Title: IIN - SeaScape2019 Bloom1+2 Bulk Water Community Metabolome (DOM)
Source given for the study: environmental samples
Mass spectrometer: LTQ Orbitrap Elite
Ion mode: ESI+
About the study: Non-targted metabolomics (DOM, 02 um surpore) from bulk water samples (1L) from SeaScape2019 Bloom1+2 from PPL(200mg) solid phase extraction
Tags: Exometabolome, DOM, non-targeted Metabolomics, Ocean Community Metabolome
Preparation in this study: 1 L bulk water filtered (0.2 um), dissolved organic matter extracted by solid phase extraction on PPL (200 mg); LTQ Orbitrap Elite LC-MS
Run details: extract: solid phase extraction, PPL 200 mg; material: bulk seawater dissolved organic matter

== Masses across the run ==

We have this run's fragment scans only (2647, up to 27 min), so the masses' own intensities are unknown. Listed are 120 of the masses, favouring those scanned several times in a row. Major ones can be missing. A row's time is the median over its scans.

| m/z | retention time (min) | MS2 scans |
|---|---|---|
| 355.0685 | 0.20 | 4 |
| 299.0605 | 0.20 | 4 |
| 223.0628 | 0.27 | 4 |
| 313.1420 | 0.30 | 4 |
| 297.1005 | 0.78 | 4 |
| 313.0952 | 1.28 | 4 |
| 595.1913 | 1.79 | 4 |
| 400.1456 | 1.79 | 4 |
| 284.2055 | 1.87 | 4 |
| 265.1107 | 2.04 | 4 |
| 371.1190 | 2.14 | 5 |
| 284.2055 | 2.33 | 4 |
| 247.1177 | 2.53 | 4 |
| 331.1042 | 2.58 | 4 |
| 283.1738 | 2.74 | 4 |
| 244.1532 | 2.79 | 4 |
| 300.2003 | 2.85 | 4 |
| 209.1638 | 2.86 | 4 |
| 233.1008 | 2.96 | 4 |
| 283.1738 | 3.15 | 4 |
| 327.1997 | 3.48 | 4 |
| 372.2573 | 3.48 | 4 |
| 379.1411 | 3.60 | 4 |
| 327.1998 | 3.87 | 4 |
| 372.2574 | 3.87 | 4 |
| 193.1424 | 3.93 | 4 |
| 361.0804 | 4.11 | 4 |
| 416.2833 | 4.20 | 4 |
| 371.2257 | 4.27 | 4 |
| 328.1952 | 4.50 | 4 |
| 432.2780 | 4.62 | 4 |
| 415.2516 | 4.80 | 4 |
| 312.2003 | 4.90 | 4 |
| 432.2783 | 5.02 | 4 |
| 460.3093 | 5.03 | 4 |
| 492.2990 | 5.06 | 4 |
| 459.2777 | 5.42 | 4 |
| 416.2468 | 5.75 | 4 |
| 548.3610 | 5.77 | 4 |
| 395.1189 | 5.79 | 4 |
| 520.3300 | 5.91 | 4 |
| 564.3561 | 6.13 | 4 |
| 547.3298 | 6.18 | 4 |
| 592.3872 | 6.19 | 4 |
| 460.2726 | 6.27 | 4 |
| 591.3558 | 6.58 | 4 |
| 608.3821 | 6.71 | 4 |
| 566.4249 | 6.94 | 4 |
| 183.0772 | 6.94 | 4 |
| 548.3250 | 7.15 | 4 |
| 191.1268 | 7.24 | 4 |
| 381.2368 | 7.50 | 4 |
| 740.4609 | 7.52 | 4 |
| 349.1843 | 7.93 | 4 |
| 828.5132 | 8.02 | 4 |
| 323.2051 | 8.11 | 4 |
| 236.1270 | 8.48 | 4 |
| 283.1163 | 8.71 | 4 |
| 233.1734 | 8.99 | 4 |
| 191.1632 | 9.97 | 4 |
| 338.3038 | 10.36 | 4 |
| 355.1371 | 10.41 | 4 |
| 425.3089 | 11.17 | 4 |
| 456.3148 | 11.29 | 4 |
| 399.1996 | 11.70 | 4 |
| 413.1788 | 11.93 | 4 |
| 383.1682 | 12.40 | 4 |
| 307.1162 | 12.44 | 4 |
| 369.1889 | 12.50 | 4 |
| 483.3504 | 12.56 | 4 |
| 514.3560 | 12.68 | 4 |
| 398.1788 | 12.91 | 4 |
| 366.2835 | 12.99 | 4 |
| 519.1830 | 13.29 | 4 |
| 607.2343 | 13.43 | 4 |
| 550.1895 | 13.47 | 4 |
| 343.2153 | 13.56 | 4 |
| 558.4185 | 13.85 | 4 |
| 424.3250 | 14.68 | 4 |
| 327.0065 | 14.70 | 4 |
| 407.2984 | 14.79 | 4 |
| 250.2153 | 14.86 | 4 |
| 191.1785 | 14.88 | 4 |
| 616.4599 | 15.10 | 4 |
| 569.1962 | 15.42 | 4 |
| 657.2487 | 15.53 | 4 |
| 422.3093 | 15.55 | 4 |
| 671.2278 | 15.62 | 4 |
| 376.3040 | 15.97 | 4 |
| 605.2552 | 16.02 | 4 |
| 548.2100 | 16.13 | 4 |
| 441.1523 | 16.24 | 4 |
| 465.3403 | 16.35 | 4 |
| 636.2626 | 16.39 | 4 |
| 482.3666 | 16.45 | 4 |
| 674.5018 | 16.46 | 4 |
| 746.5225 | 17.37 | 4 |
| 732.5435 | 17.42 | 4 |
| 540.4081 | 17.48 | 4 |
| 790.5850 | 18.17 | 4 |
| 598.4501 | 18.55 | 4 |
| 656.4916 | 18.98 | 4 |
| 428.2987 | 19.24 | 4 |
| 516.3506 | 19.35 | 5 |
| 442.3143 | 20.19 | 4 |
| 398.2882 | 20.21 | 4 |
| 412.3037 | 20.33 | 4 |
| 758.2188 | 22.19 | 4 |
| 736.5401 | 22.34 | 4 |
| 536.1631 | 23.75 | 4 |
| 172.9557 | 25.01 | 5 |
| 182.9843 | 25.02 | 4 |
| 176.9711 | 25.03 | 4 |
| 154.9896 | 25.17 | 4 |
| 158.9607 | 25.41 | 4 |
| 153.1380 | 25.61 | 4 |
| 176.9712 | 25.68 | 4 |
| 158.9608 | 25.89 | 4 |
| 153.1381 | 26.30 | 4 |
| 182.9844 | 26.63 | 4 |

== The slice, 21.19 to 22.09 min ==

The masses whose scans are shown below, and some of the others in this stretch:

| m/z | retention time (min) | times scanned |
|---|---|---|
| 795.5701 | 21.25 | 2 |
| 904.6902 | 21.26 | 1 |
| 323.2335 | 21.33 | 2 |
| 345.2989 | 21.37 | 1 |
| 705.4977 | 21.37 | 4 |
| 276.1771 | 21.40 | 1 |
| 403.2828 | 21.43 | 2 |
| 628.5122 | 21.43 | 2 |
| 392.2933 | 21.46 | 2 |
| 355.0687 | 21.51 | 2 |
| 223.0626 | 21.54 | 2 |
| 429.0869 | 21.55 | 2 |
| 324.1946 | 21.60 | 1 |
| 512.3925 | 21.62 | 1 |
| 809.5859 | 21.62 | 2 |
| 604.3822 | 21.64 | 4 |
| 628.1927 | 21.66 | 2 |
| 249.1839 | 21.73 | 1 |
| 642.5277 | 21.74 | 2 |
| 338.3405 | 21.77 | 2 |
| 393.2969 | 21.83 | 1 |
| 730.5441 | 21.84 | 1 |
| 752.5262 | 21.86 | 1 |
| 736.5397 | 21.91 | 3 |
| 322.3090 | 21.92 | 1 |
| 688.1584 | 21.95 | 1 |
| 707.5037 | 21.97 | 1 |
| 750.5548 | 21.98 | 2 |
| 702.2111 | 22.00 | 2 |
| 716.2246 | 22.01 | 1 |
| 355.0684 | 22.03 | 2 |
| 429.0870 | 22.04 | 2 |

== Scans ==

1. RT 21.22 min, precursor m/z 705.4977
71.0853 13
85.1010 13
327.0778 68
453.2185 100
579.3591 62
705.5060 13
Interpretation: Best ion formula, uncertain: C45H70O4P+.
Chance of each structure for C45H69O4P [M+H]+:
  9% tris(2-nonylphenyl) phosphate, CCCCCCCCCc1ccccc1OP(=O)(Oc1ccccc1CCCCCCCCC)Oc1ccccc1CCCCCCCCC
  7% tris[2-(7-methyloctyl)phenyl] phosphate, CC(C)CCCCCCc1ccccc1OP(=O)(Oc1ccccc1CCCCCCC(C)C)Oc1ccccc1CCCCCCC(C)C
  7% tris(4-nonylphenyl) phosphate, CCCCCCCCCc1ccc(OP(=O)(Oc2ccc(CCCCCCCCC)cc2)Oc2ccc(CCCCCCCCC)cc2)cc1
  4% CCCCCCC(C)(C)c1ccc(OP(=O)(Oc2ccc(C(C)(C)CCCCCC)cc2)Oc2ccc(C(C)(C)CCCCCC)cc2)cc1 (in silico)
  73% none of these
Assigned peaks:
  m/z 705.5060 C45H70O4P+ precursor
  m/z 579.3591 C36H52O4P+ (loss of C9H18)
  m/z 453.2185 C27H34O4P+
  m/z 327.0778 C18H16O4P+
  m/z 85.1010 C6H13+
  m/z 71.0853 C5H11+

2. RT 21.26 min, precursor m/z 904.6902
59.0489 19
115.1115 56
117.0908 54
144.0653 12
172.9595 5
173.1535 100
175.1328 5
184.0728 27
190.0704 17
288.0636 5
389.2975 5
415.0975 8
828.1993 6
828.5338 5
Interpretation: Best ion formula, uncertain: C46H98NO15+.
Chance of each structure for C46H94O15 [M+NH4]+:
  38% CCCCOCC(C)OCC(C)OCC(C)OCC(C)OCC(C)OCC(C)OCC(C)OCC(C)OCC(C)OCC(C)OCC(C)OCC(C)OCC(C)OCC(C)O
  11% CCCCOC(C)COC(C)COC(C)COC(C)COC(C)COC(C)COC(C)COC(C)COC(C)COC(C)COC(C)COC(C)COC(C)COC(C)CO
  51% none of these
Assigned peaks:
  m/z 190.0704 C7H12NO5+
  m/z 175.1328 C9H19O3+
  m/z 173.1535 C10H21O2+
  m/z 117.0908 C6H13O2+
  m/z 115.1115 C7H15O+
  m/z 59.0489 C3H7O+

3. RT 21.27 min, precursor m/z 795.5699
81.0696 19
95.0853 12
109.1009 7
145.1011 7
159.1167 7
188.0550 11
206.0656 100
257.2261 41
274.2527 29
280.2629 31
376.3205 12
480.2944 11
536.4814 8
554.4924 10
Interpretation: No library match. Formula: undetermined. Fragments with one fitting formula: 159.1167 C12H15+, 145.1011 C11H13+, 109.1009 C8H13+, 95.0853 C7H11+, 81.0696 C6H9+.

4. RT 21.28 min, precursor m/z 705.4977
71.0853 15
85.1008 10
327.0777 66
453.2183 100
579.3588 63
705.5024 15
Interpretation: Best ion formula, uncertain: C45H70O4P+.
Chance of each structure for C45H69O4P [M+H]+:
  9% tris(2-nonylphenyl) phosphate, CCCCCCCCCc1ccccc1OP(=O)(Oc1ccccc1CCCCCCCCC)Oc1ccccc1CCCCCCCCC
  7% tris[2-(7-methyloctyl)phenyl] phosphate, CC(C)CCCCCCc1ccccc1OP(=O)(Oc1ccccc1CCCCCCC(C)C)Oc1ccccc1CCCCCCC(C)C
  7% tris(4-nonylphenyl) phosphate, CCCCCCCCCc1ccc(OP(=O)(Oc2ccc(CCCCCCCCC)cc2)Oc2ccc(CCCCCCCCC)cc2)cc1
  4% CCCCCCC(C)(C)c1ccc(OP(=O)(Oc2ccc(C(C)(C)CCCCCC)cc2)Oc2ccc(C(C)(C)CCCCCC)cc2)cc1 (in silico)
  73% none of these
Assigned peaks:
  m/z 705.5024 C45H70O4P+ precursor
  m/z 579.3588 C36H52O4P+ (loss of C9H18)
  m/z 453.2183 C27H34O4P+
  m/z 327.0777 C18H16O4P+
  m/z 85.1008 C6H13+
  m/z 71.0853 C5H11+

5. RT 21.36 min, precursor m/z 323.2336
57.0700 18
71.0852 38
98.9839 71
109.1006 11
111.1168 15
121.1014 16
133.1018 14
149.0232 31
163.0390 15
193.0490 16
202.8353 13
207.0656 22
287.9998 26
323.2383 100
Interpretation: Best ion formula, uncertain: C16H36O4P+.

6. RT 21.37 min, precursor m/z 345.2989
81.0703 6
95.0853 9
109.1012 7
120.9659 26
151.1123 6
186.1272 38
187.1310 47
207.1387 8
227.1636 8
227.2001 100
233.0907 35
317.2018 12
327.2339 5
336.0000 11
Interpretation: Best ion formula, uncertain: C20H41O4+.

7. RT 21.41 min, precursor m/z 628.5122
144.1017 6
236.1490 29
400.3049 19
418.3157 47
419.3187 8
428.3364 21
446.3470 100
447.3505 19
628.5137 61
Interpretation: Fragments are those of a DGTS or DGTA betaine lipid. Mass fits DGTS 26:0, C36H69NO7, as [M+H]+.
Assigned peaks:
  m/z 628.5137 C36H70NO7+ precursor
  m/z 446.3470 C24H48NO6+ (loss of C12H22O)
  m/z 428.3364 C24H46NO5+
  m/z 418.3157 C22H44NO6+
  m/z 400.3049 C22H42NO5+
  m/z 236.1490 C10H22NO5+
  m/z 144.1017 C7H14NO2+

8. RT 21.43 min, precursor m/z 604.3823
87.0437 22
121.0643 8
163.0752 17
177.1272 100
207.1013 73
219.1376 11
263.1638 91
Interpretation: [M+NH4]+ of C34H50O8, probably Cc1cc(CCC(=O)OCCOCCOCCOC(=O)CCc2cc(C)c(O)c(C(C)(C)C)c2)cc(C(C)(C)C)c1O.
Chance of each structure for C34H50O8 [M+NH4]+:
  84% Cc1cc(CCC(=O)OCCOCCOCCOC(=O)CCc2cc(C)c(O)c(C(C)(C)C)c2)cc(C(C)(C)C)c1O
  16% none of these
Assigned peaks:
  m/z 263.1638 C16H23O3+ (*CCOC(=O)CCc1cc(C)c(O)c(C(C)(C)C)c1)
  m/z 219.1376 C14H19O2+ (*C(=O)CCc1cc(C)c(O)c(C(C)(C)C)c1)
  m/z 207.1013 C12H15O3+
  m/z 177.1272 C12H17O+ (*Cc1cc(C)c(O)c(C(C)(C)C)c1)
  m/z 163.0752 C10H11O2+
  m/z 121.0643 C8H9O+
  m/z 87.0437 C4H7O2+

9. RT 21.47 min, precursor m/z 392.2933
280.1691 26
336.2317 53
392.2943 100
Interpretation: C27H38NO+; most likely C27H37NO as [M+H]+. No structure assigned.
Assigned peaks:
  m/z 392.2943 C27H38NO+ precursor
  m/z 336.2317 C23H30NO+ (loss of C4H8)
  m/z 280.1691 C19H22NO+ (loss of C8H16)

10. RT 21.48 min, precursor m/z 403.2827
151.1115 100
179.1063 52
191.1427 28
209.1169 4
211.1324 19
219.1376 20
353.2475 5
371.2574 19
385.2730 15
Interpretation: Ion formula C25H39O4+; adduct and structure open.
Assigned peaks:
  m/z 385.2730 C25H37O3+ (loss of H2O)
  m/z 371.2574 C24H35O3+ (loss of CH4O)
  m/z 353.2475 C24H33O2+
  m/z 219.1376 C14H19O2+ (loss of C11H20O2)
  m/z 211.1324 C12H19O3+ (loss of C13H20O)
  m/z 209.1169 C12H17O3+ (loss of C13H22O)
  m/z 191.1427 C13H19O+
  m/z 179.1063 C11H15O2+
  m/z 151.1115 C10H15O+

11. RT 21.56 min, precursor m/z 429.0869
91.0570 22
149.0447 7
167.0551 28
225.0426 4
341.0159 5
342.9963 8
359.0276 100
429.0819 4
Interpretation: Likely siloxane background ion.

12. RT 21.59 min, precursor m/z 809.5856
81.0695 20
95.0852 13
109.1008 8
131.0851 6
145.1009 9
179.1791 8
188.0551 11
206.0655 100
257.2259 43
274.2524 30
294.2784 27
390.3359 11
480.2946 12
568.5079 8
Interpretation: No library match. Formula: undetermined. Fragments with one fitting formula: 145.1009 C11H13+, 131.0851 C10H11+, 109.1008 C8H13+, 95.0852 C7H11+, 81.0695 C6H9+.

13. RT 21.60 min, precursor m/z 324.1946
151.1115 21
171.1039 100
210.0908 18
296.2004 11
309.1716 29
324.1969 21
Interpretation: C21H26NO2+; most likely C21H25NO2 as [M+H]+. No structure assigned.
Chance of each structure for C21H25NO2 [M+H]+:
  8% CN1C(=CC=C2C(=O)CC(C)(C)CC2=O)C(C)(C)c2ccccc21
  3% CN(C)c1ccc(C=CC=CC=C2C(=O)CC(C)(C)CC2=O)cc1
  89% none of these
Assigned peaks:
  m/z 324.1969 C21H26NO2+ precursor
  m/z 309.1716 C20H23NO2+•
  m/z 296.2004 C20H26NO+ (loss of CO)
  m/z 210.0908 C14H12NO+ (loss of C7H14O)
  m/z 171.1039 C12H13N+•
  m/z 151.1115 C10H15O+ (loss of C11H11NO)

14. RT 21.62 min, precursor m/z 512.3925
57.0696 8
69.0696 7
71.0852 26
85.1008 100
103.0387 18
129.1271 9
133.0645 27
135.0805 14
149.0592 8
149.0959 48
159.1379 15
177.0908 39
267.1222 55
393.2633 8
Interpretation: Ion formula C29H54NO6+; adduct and structure open.
Assigned peaks:
  m/z 267.1222 C14H19O5+
  m/z 177.0908 C11H13O2+
  m/z 159.1379 C9H19O2+
  m/z 149.0959 C10H13O+
  m/z 149.0592 C9H9O2+
  m/z 135.0805 C9H11O+
  m/z 133.0645 C9H9O+
  m/z 129.1271 C8H17O+
  m/z 103.0387 C4H7O3+
  m/z 85.1008 C6H13+
  m/z 71.0852 C5H11+
  m/z 69.0696 C5H9+
  m/z 57.0696 C4H9+

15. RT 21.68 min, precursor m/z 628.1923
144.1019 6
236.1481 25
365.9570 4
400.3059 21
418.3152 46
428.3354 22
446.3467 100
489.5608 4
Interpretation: Likely siloxane background ion. A better scan would help confirm this.

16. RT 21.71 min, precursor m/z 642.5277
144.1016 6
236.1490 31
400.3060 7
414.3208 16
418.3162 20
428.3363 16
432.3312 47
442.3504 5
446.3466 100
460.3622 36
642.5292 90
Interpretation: DGTS 27:0, C37H71NO7, [M+H]+; DGTS or DGTA betaine lipid by its class-specific fragments. Sum composition; the individual chains are not resolved.
Assigned peaks:
  m/z 642.5292 C37H72NO7+ precursor
  m/z 460.3622 C25H50NO6+ (loss of C12H22O)
  m/z 446.3466 C24H48NO6+ (loss of C13H24O)
  m/z 442.3504 C25H48NO5+
  m/z 432.3312 C23H46NO6+
  m/z 428.3363 C24H46NO5+
  m/z 418.3162 C22H44NO6+
  m/z 414.3208 C23H44NO5+
  m/z 400.3060 C22H42NO5+
  m/z 236.1490 C10H22NO5+
  m/z 144.1016 C7H14NO2+

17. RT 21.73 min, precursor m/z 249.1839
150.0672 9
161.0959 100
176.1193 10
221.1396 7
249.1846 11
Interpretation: Ion formula C16H25O2+; adduct and structure open.
Assigned peaks:
  m/z 249.1846 C16H25O2+ precursor
  m/z 176.1193 C12H16O+•
  m/z 161.0959 C11H13O+ (loss of C5H12O)

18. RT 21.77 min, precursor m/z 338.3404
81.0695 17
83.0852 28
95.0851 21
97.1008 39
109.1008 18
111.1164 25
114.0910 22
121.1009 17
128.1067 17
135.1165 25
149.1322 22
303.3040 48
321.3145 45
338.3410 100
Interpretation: C22H44NO+; most likely C22H43NO as [M+H]+. No structure assigned. Likely class: Fatty Acyls.
Assigned peaks:
  m/z 338.3410 C22H44NO+ precursor
  m/z 321.3145 C22H41O+ (loss of NH3)
  m/z 303.3040 C22H39+ (loss of H2O + NH3)
  m/z 149.1322 C11H17+
  m/z 135.1165 C10H15+
  m/z 128.1067 C7H14NO+
  m/z 121.1009 C9H13+
  m/z 114.0910 C6H12NO+
  m/z 111.1164 C8H15+
  m/z 109.1008 C8H13+
  m/z 97.1008 C7H13+
  m/z 95.0851 C7H11+
  m/z 83.0852 C6H11+
  m/z 81.0695 C6H9+

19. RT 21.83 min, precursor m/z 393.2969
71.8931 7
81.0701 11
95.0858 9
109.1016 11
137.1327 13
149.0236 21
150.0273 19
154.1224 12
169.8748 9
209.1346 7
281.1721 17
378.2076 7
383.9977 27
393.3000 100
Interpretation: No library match. Formula: undetermined. Fragments with one fitting formula: 154.1224 C9H16NO+, 137.1327 C10H17+, 95.0858 C7H11+, 81.0701 C6H9+.

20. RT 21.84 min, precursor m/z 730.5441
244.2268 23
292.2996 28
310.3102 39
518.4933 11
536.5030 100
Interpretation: C40H76NO10+; most likely C40H75NO10 as [M+H]+. No structure assigned.
Chance of each structure for C40H75NO10 [M+H]+:
  45% CCCCCCC=CCCCCCCCCCC(O)C(COC1OC(C(=O)O)C(O)C(O)C1O)NC(=O)C(O)CCCCCCCCCCCC
  55% none of these
Assigned peaks:
  m/z 536.5030 C34H66NO3+ (loss of C6H10O7)
  m/z 518.4933 C34H64NO2+
  m/z 310.3102 C20H40NO+
  m/z 292.2996 C20H38N+
  m/z 244.2268 C14H30NO2+

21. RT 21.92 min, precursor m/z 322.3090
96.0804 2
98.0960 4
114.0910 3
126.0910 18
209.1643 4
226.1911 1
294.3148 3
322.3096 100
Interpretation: Best ion formula, uncertain: C21H40NO+.
Assigned peaks:
  m/z 322.3096 C21H40NO+ precursor
  m/z 294.3148 C20H40N+ (loss of CO)
  m/z 126.0910 C7H12NO+ (loss of C14H28)
  m/z 114.0910 C6H12NO+
  m/z 98.0960 C6H12N+
  m/z 96.0804 C6H10N+

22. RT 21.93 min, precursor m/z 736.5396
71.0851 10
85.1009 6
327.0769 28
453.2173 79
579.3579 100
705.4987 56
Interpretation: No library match. Ranked ion formulas (unconfirmed): C46H75NO4P+, score 0.14. Mass differences fit CH5N to 705.4987. Fragments with one fitting formula: 85.1009 C6H13+, 71.0851 C5H11+.

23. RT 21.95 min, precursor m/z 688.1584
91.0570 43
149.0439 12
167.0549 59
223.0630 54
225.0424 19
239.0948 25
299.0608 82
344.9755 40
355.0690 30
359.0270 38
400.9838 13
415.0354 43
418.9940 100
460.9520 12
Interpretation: Likely siloxane background ion.

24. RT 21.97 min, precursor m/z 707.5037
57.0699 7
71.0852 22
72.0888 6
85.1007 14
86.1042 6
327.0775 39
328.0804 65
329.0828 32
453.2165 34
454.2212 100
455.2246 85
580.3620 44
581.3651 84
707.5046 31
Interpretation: Best ion formula, uncertain: C45H70O4P+. What was isolated is the M+2 isotope of that ion.

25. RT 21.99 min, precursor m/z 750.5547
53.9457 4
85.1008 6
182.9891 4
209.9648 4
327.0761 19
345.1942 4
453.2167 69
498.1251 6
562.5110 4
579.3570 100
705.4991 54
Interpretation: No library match. Formula: undetermined. Mass differences fit C2H7N to 705.4991. Fragments with one fitting formula: 85.1008 C6H13+.

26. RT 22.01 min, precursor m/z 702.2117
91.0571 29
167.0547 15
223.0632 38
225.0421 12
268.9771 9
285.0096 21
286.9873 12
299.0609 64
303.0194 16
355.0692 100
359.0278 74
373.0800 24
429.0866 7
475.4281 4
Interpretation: Likely siloxane background ion.

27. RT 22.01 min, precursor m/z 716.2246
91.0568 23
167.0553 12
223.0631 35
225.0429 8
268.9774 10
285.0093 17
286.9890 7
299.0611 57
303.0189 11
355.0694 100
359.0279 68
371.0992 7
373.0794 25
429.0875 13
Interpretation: Likely siloxane background ion.

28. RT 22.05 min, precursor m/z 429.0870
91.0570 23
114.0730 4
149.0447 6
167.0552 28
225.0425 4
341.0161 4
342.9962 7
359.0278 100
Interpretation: Likely siloxane background ion.

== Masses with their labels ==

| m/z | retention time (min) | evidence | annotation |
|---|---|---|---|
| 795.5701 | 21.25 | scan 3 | unknown |
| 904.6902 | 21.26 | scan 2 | tentatively C46H98NO15+ |
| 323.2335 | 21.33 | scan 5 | tentatively C16H36O4P+ |
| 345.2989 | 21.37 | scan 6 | tentatively C20H41O4+ |
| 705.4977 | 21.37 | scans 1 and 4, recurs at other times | tentatively C45H70O4P+ (perhaps background, or a peak's tail) |
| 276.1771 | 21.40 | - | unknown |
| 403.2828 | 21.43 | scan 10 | C25H39O4+ |
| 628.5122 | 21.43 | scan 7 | DGTS 26:0, C36H69NO7 [M+H]+ |
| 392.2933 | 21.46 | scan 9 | probably C27H37NO [M+H]+ |
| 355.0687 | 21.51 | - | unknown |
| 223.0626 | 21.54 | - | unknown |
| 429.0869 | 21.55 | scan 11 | probably a siloxane background ion |
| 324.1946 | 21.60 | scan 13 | probably C21H25NO2 [M+H]+ |
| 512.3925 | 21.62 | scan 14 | C29H54NO6+ |
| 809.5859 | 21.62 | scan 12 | unknown |
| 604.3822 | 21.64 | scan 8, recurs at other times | likely Cc1cc(CCC(=O)OCCOCCOCCOC(=O)CCc2cc(C)c(O)c(C(C)(C)C)c2)cc(C(C)(C)C)c1O, C34H50O8 [M+NH4]+, usually a lab contaminant (perhaps background, or a peak's tail) |
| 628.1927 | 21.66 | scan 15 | probably a siloxane background ion |
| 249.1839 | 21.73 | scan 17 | C16H25O2+ |
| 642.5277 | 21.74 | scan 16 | DGTS 27:0, C37H71NO7 [M+H]+ |
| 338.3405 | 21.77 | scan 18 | probably C22H43NO [M+H]+ |
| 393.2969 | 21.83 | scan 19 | unknown |
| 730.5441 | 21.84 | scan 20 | probably C40H75NO10 [M+H]+ |
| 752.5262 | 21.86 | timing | probably [M+Na]+ of the molecule that gives 730.5441 (C40H75NO10) |
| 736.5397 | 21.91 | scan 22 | unknown |
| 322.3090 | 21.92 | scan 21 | tentatively C21H40NO+ |
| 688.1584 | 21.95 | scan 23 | probably a siloxane background ion |
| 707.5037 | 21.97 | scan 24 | perhaps an isotope peak of C45H70O4P+ |
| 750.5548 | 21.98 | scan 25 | unknown |
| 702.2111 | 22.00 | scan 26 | probably a siloxane background ion |
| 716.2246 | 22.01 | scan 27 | probably a siloxane background ion |
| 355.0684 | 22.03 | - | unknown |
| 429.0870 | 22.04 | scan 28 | probably a siloxane background ion |

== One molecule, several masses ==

- At 21.84 min, 2 masses probably come from one molecule, C40H75NO10: 730.5441 [M+H]+ and 752.5262 [M+Na]+.